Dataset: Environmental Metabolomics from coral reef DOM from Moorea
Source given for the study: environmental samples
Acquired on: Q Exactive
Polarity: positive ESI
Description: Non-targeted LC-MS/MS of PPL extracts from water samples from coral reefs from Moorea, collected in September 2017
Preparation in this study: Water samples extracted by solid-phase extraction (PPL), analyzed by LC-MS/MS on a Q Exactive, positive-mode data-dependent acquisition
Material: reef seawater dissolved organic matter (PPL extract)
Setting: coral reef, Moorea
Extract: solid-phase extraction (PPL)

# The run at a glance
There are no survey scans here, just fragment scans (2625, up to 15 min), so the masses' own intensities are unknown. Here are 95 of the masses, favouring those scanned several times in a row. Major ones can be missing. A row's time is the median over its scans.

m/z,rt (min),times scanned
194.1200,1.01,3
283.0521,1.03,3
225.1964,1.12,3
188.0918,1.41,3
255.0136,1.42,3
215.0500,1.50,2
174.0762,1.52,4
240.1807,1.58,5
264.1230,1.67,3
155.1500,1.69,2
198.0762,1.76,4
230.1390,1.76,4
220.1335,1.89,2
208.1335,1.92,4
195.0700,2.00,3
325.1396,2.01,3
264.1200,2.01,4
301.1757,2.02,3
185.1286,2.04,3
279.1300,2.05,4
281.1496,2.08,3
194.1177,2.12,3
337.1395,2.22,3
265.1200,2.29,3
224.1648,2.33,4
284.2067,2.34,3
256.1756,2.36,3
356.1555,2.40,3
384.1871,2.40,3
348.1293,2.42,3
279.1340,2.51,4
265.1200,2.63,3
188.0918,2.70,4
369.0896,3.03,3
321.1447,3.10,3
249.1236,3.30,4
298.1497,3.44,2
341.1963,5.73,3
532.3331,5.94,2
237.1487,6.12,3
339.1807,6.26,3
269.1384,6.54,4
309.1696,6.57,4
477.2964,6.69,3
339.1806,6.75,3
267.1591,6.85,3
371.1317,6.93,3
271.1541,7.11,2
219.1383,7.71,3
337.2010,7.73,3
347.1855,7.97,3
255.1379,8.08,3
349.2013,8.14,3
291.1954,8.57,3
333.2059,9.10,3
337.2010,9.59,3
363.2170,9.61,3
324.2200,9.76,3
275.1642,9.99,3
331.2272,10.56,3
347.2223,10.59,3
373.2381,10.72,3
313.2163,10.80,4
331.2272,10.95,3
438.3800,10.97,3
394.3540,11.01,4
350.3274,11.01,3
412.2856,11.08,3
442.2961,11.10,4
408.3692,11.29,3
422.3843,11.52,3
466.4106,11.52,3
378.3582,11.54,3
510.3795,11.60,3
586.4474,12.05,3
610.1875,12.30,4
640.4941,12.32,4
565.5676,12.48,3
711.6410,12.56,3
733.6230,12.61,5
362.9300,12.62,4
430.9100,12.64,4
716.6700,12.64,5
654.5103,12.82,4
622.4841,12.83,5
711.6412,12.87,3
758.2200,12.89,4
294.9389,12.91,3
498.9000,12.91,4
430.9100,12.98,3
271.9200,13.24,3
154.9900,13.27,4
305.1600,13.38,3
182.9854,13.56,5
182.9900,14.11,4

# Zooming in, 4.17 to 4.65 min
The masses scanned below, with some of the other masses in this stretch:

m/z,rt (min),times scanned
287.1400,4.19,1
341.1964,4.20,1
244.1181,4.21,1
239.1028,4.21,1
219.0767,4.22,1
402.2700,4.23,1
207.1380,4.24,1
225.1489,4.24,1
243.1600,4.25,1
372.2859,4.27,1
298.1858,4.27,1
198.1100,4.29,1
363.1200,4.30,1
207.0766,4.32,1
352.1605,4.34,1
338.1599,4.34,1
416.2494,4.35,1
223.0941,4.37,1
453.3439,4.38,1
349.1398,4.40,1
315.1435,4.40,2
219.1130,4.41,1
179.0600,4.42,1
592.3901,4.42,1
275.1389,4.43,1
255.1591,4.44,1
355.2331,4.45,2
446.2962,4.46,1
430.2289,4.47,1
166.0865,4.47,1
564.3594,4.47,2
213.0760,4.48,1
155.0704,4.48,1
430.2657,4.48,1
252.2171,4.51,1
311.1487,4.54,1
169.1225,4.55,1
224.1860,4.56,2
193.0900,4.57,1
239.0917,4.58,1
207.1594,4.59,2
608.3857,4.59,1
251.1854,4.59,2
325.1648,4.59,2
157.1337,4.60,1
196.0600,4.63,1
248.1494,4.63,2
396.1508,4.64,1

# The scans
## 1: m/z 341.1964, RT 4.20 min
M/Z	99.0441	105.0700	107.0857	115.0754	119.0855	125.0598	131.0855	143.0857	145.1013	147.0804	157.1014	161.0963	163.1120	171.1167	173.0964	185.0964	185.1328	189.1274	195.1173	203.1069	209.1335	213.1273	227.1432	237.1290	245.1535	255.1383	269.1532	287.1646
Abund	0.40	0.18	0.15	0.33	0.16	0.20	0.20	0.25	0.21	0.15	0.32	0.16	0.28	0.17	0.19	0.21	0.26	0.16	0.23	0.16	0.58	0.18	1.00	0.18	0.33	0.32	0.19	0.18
Ion formula probably C18H29O6+.
Peak assignments:
99.0441: C5H7O2+
105.0700: C8H9+
107.0857: C8H11+
115.0754: C6H11O2+
119.0855: C9H11+
125.0598: C7H9O2+
143.0857: C11H11+
147.0804: C10H11O+
157.1014: C12H13+
161.0963: C11H13O+
163.1120: C11H15O+
171.1167: C13H15+
173.0964: C12H13O+
185.0964: C13H13O+
185.1328: C14H17+
189.1274: C13H17O+
195.1173: C15H15+
209.1335: C16H17+
213.1273: C15H17O+
227.1432: C16H19O+
245.1535: C16H21O2+
255.1383: C17H19O2+
269.1532: C18H21O2+
287.1646: C18H23O3+

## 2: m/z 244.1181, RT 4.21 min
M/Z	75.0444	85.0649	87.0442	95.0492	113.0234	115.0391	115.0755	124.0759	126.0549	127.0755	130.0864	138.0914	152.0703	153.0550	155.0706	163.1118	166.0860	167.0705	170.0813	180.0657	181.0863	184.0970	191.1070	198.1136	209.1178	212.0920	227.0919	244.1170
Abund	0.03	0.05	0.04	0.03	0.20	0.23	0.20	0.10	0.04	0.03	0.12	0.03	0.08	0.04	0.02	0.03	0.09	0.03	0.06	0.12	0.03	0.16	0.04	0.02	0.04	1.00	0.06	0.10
C11H18NO5+; most likely C11H17NO5 as [M+H]+. No structure assigned. Class: Carboxylic acids and derivatives.
Peak assignments:
85.0649: C5H9O+
87.0442: C4H7O2+
113.0234: C5H5O3+
115.0391: C5H7O3+
115.0755: C6H11O2+
124.0759: C7H10NO+
126.0549: C6H8NO2+
130.0864: C6H12NO2+
152.0703: C8H10NO2+
166.0860: C9H12NO2+
170.0813: C8H12NO3+
180.0657: C9H10NO3+
184.0970: C9H14NO3+
212.0920: C10H14NO4+
227.0919: C11H15O5+
244.1170: precursor
Possible structures for C11H17NO5 [M+H]+ (probability):
methyl 1-(4-methoxy-4-oxobutanoyl)pyrrolidine-2-carboxylate, COC(=O)CCC(=O)N1CCCC1C(=O)OC: 0.26
other: 0.74

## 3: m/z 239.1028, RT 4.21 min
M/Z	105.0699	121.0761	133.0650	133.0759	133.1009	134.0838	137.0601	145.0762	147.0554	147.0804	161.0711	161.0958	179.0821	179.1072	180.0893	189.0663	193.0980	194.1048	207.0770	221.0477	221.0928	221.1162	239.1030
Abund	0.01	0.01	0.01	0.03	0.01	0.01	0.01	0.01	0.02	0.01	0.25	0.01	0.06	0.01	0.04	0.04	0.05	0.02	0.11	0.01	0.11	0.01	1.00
C11H15N2O4+; most likely C11H14N2O4 as [M+H]+. No structure assigned.
Peak assignments:
133.0759: C8H9N2+
147.0554: C8H7N2O+
161.0711: C9H9N2O+
179.0821: C9H11N2O2+
180.0893: C9H12N2O2+•
189.0663: C10H9N2O2+
193.0980: C10H13N2O2+
207.0770: C10H11N2O3+
221.0928: C11H13N2O3+
239.1030: precursor
Possible structures for C11H14N2O4 [M+H]+ (probability):
3-[5-(3-methoxy-3-oxopropyl)pyrazin-2-yl]propanoic acid, COC(=O)CCc1cnc(CCC(=O)O)cn1: 0.17
other: 0.83

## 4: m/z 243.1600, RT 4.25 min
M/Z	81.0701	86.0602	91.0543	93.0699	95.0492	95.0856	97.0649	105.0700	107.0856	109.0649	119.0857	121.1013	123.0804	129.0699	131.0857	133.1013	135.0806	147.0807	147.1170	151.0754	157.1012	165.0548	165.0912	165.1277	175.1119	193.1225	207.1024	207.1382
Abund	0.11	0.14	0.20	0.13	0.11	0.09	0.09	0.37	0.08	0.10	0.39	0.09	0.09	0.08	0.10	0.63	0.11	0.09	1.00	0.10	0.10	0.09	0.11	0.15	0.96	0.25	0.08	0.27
C13H23O4+; most likely C13H22O4 as [M+H]+. No structure assigned.
Peak assignments:
81.0701: C6H9+
91.0543: C7H7+
93.0699: C7H9+
95.0492: C6H7O+
95.0856: C7H11+
97.0649: C6H9O+
105.0700: C8H9+
107.0856: C8H11+
109.0649: C7H9O+
119.0857: C9H11+
121.1013: C9H13+
123.0804: C8H11O+
129.0699: C10H9+
133.1013: C10H13+
147.0807: C10H11O+
147.1170: C11H15+
157.1012: C12H13+
165.0912: C10H13O2+
165.1277: C11H17O+
175.1119: C12H15O+
193.1225: C12H17O2+
207.1382: C13H19O2+

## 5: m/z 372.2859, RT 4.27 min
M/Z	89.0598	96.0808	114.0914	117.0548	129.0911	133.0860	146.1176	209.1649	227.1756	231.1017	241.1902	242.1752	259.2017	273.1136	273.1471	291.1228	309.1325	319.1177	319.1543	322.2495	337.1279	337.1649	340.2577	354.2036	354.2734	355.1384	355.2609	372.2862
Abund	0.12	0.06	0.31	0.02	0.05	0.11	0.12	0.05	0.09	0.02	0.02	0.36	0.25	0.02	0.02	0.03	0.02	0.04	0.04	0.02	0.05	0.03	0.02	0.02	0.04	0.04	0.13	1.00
C19H38N3O4+; most likely C19H37N3O4 as [M+H]+. No structure assigned.
Peak assignments:
96.0808: C6H10N+
114.0914: C6H12NO+
117.0548: C5H9O3+
129.0911: C7H13O2+
146.1176: C7H16NO2+
209.1649: C12H21N2O+
227.1756: C12H23N2O2+
242.1752: C13H24NO3+
259.2017: C13H27N2O3+
322.2495: C18H32N3O2+
372.2862: precursor
Possible structures for C19H37N3O4 [M+H]+ (probability):
COC(=O)CCCCCNC(=O)CCCCCNC(=O)CCCCCN (in silico): 0.16
other: 0.84

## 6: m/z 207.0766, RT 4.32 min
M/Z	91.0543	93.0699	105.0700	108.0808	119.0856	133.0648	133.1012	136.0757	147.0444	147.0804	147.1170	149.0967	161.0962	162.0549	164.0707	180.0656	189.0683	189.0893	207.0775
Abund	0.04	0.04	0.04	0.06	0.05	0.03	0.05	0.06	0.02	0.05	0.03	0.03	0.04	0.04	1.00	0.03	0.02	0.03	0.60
Ion formula probably C10H11N2O3+. May be an in-source fragment.
Peak assignments:
93.0699: C7H9+
108.0808: C7H10N+
119.0856: C9H11+
136.0757: C8H10NO+
164.0707: C9H10NO2+
207.0775: precursor

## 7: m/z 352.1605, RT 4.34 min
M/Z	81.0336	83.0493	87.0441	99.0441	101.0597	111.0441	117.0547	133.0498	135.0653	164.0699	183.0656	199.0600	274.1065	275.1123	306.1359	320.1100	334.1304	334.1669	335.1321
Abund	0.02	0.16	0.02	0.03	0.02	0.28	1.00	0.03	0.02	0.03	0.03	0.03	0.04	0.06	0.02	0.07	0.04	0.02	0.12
C14H26NO9+; most likely C14H22O9 as [M+NH4]+. No structure assigned.
Peak assignments:
83.0493: C5H7O+
111.0441: C6H7O2+
117.0547: C5H9O3+
275.1123: C12H19O7+

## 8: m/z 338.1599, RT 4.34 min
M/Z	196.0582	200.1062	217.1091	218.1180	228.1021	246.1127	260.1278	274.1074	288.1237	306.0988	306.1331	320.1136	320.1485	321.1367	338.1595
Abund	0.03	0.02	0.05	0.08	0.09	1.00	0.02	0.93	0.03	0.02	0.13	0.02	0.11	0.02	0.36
The ion is C17H24NO6+.
Peak assignments:
218.1180: C13H16NO2+
228.1021: C14H14NO2+
246.1127: C14H16NO3+
274.1074: C15H16NO4+
306.1331: C16H20NO5+
320.1485: C17H22NO5+
338.1595: precursor

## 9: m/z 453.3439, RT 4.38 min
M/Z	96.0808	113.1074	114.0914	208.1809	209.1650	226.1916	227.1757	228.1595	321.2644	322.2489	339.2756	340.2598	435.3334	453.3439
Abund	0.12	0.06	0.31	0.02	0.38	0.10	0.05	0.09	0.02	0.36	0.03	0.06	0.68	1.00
The ion is C24H45N4O4+. Class: Lactams.
Peak assignments:
96.0808: C6H10N+
113.1074: C6H13N2+
114.0914: C6H12NO+
209.1650: C12H21N2O+
226.1916: C12H24N3O+
227.1757: C12H23N2O2+
228.1595: C12H22NO3+
322.2489: C18H32N3O2+
339.2756: C18H35N4O2+
340.2598: C18H34N3O3+
435.3334: C24H43N4O3+
453.3439: precursor

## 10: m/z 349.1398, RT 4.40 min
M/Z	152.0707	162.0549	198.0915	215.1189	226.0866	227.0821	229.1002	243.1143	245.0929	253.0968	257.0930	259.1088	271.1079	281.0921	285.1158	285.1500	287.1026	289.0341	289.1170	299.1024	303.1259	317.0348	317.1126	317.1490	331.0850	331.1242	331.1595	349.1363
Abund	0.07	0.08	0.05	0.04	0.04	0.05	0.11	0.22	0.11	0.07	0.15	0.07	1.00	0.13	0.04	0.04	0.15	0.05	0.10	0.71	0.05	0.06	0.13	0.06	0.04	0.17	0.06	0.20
C17H21N2O6+; most likely C17H20N2O6 as [M+H]+. No structure assigned.
Peak assignments:
152.0707: C8H10NO2+
162.0549: C9H8NO2+
198.0915: C13H12NO+
226.0866: C14H12NO2+
227.0821: C13H11N2O2+
245.0929: C13H13N2O3+
253.0968: C15H13N2O2+
257.0930: C14H13N2O3+
259.1088: C14H15N2O3+
271.1079: C15H15N2O3+
281.0921: C16H13N2O3+
287.1026: C15H15N2O4+
299.1024: C16H15N2O4+
317.1126: C16H17N2O5+
349.1363: precursor

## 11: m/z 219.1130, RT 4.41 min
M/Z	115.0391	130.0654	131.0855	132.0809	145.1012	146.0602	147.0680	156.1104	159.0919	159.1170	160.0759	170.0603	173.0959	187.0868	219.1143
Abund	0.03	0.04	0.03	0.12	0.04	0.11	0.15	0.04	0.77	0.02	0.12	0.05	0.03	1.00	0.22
C12H15N2O2+; most likely C12H14N2O2 as [M+H]+. No structure assigned.
Peak assignments:
132.0809: C9H10N+
146.0602: C9H8NO+
147.0680: C9H9NO+•
159.0919: C10H11N2+
160.0759: C10H10NO+
170.0603: C11H8NO+
187.0868: C11H11N2O+
219.1143: precursor

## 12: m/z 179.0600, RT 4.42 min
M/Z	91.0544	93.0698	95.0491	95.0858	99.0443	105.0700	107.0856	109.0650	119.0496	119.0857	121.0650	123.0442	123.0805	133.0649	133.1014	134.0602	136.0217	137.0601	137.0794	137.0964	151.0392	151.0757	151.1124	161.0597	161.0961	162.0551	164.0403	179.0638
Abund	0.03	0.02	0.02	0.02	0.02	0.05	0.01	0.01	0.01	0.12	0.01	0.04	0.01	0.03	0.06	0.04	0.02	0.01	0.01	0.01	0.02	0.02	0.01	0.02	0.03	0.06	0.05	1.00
By mass alone: 137.0601 C8H9O2+, 99.0443 C5H7O2+.

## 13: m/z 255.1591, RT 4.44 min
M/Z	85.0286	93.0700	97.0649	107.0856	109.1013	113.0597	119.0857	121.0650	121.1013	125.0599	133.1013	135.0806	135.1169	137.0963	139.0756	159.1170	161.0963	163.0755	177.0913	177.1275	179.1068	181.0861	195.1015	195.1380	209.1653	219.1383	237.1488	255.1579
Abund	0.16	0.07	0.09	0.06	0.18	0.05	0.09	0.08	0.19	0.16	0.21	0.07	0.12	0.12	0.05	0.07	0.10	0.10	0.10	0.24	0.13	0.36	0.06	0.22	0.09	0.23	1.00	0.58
C14H23O4+; most likely C14H22O4 as [M+H]+. No structure assigned.
Peak assignments:
85.0286: C4H5O2+
93.0700: C7H9+
97.0649: C6H9O+
107.0856: C8H11+
109.1013: C8H13+
113.0597: C6H9O2+
119.0857: C9H11+
121.0650: C8H9O+
121.1013: C9H13+
125.0599: C7H9O2+
133.1013: C10H13+
135.0806: C9H11O+
135.1169: C10H15+
137.0963: C9H13O+
139.0756: C8H11O2+
159.1170: C12H15+
161.0963: C11H13O+
177.0913: C11H13O2+
177.1275: C12H17O+
179.1068: C11H15O2+
181.0861: C10H13O3+
195.1015: C11H15O3+
195.1380: C12H19O2+
219.1383: C14H19O2+
237.1488: C14H21O3+
255.1579: precursor

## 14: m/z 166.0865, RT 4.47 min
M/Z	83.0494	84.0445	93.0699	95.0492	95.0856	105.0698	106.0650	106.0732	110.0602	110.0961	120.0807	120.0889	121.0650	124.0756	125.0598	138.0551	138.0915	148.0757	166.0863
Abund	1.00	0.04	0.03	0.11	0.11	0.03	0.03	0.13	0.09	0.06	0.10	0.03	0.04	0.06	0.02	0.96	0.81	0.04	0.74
The ion is C9H12NO2+.
Peak assignments:
83.0494: C5H7O+
84.0445: C4H6NO+
95.0492: C6H7O+
95.0856: C7H11+
110.0602: C6H8NO+
110.0961: C7H12N+
120.0807: C8H10N+
124.0756: C7H10NO+
138.0551: C7H8NO2+
138.0915: C8H12NO+
166.0863: precursor

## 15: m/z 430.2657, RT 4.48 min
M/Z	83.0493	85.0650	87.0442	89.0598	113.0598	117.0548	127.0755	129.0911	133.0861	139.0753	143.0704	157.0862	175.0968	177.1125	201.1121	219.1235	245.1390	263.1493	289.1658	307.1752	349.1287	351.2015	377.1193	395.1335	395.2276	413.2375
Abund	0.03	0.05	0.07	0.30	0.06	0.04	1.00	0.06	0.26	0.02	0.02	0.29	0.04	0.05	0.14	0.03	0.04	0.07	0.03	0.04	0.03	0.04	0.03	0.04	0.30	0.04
C18H40NO10+; most likely C18H36O10 as [M+NH4]+. No structure assigned.
Peak assignments:
85.0650: C5H9O+
87.0442: C4H7O2+
89.0598: C4H9O2+
113.0598: C6H9O2+
127.0755: C7H11O2+
129.0911: C7H13O2+
133.0861: C6H13O3+
157.0862: C8H13O3+
177.1125: C8H17O4+
201.1121: C10H17O4+
351.2015: C16H31O8+
395.2276: C18H35O9+
413.2375: C18H37O10+

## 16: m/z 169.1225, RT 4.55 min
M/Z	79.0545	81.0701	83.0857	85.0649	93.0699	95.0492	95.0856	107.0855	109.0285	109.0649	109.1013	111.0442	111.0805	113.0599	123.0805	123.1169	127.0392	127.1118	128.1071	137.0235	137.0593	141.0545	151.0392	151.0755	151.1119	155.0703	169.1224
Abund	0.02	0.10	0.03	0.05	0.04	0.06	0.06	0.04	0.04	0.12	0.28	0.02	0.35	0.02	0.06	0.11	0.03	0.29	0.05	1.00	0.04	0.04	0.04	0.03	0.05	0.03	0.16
C10H17O2+; most likely C10H16O2 as [M+H]+. No structure assigned.
Peak assignments:
81.0701: C6H9+
85.0649: C5H9O+
93.0699: C7H9+
95.0492: C6H7O+
95.0856: C7H11+
109.0649: C7H9O+
109.1013: C8H13+
111.0805: C7H11O+
123.0805: C8H11O+
123.1169: C9H15+
127.1118: C8H15O+
151.1119: C10H15O+
169.1224: precursor
Possible structures for C10H16O2 [M+H]+ (probability):
Jasmine lactone, CCC=CCC1CCCC(=O)O1: 0.04
4,5-dimethyloct-4-ene-2,7-dione, CC(=O)CC(C)=C(C)CC(C)=O: 0.04
dec-7-ene-2,4-dione, CCC=CCCC(=O)CC(C)=O: 0.03
other: 0.89

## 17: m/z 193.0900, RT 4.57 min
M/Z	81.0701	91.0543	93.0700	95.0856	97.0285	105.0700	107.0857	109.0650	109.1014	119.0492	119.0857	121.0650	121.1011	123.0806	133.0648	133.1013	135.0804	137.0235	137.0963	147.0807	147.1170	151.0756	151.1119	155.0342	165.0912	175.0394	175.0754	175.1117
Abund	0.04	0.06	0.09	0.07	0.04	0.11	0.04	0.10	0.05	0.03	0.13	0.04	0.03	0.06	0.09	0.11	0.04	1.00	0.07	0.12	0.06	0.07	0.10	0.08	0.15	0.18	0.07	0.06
No annotation.

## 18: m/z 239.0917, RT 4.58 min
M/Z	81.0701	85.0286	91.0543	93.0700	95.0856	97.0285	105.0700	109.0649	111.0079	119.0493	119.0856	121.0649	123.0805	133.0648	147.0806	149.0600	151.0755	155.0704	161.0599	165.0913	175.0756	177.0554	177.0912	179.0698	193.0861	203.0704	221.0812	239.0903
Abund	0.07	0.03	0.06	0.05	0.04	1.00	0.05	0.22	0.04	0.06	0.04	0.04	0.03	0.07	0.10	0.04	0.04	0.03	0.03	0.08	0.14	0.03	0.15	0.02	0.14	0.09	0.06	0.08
C12H15O5+; most likely C12H14O5 as [M+H]+. No structure assigned.
Peak assignments:
81.0701: C6H9+
91.0543: C7H7+
93.0700: C7H9+
97.0285: C5H5O2+
105.0700: C8H9+
109.0649: C7H9O+
119.0493: C8H7O+
119.0856: C9H11+
133.0648: C9H9O+
147.0806: C10H11O+
165.0913: C10H13O2+
175.0756: C11H11O2+
177.0912: C11H13O2+
193.0861: C11H13O3+
203.0704: C12H11O3+
221.0812: C12H13O4+
239.0903: precursor

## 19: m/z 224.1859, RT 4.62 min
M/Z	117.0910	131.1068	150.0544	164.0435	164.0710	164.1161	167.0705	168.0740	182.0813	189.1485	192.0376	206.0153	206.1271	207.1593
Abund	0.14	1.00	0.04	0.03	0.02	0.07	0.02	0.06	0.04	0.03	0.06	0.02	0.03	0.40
C10H26NO4+; most likely C10H22O4 as [M+NH4]+. No structure assigned. Class: Organooxygen compounds.
Peak assignments:
117.0910: C6H13O2+
131.1068: C7H15O2+
207.1593: C10H23O4+

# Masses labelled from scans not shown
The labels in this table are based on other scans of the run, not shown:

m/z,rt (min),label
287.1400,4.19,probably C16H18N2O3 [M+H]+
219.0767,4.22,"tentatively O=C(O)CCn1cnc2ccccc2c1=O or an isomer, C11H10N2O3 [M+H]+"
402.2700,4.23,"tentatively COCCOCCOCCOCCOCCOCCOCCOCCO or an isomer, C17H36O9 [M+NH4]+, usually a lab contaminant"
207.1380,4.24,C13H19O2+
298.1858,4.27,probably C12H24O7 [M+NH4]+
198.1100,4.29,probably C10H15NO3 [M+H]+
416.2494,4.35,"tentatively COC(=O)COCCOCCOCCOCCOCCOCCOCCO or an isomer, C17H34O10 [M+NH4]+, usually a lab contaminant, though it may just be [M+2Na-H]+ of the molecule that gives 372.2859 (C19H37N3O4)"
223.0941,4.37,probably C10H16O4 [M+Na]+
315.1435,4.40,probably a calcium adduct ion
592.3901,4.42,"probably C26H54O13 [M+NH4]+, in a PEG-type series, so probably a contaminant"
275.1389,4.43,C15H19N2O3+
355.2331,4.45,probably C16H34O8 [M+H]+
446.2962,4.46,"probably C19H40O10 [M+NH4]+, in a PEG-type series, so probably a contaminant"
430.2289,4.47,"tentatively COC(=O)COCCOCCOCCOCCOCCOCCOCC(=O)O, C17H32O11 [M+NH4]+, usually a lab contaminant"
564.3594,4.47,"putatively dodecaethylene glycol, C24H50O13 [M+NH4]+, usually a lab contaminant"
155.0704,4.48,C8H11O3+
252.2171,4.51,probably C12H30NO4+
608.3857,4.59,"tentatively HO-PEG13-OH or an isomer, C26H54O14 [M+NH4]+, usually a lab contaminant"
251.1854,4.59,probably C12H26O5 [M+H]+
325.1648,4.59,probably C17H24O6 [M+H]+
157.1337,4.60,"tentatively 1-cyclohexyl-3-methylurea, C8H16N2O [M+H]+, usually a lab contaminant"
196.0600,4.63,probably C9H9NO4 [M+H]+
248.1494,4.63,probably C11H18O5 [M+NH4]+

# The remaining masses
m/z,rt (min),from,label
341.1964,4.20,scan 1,tentatively C18H29O6+
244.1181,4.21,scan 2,probably C11H17NO5 [M+H]+
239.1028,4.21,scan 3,probably C11H14N2O4 [M+H]+
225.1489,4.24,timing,probably [M+H-H2O]+ of the molecule that gives 243.1600 (C13H22O4)
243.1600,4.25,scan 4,probably C13H22O4 [M+H]+
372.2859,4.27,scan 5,probably C19H37N3O4 [M+H]+
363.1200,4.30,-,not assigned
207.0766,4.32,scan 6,tentatively C10H11N2O3+
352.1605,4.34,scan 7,probably C14H22O9 [M+NH4]+
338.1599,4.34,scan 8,C17H24NO6+
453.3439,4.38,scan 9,C24H45N4O4+
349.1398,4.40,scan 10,probably C17H20N2O6 [M+H]+
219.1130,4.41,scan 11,probably C12H14N2O2 [M+H]+
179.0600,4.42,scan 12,not assigned
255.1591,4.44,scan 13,probably C14H22O4 [M+H]+
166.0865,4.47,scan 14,C9H12NO2+
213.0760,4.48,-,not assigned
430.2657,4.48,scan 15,probably C18H36O10 [M+NH4]+
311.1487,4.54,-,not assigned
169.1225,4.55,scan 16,probably C10H16O2 [M+H]+
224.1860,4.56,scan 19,probably C10H22O4 [M+NH4]+
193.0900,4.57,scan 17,not assigned
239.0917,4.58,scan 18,probably C12H14O5 [M+H]+
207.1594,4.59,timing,probably [M+H]+ of the molecule that gives 224.1860 (C10H22O4)
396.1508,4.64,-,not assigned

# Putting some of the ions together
- At 4.25 min, 2 masses probably come from one molecule, C13H22O4: 243.1600 [M+H]+ and 225.1489 [M+H-H2O]+.
- At 4.56 min, 2 masses probably come from one molecule, C10H22O4: 224.1860 [M+NH4]+ and 207.1594 [M+H]+.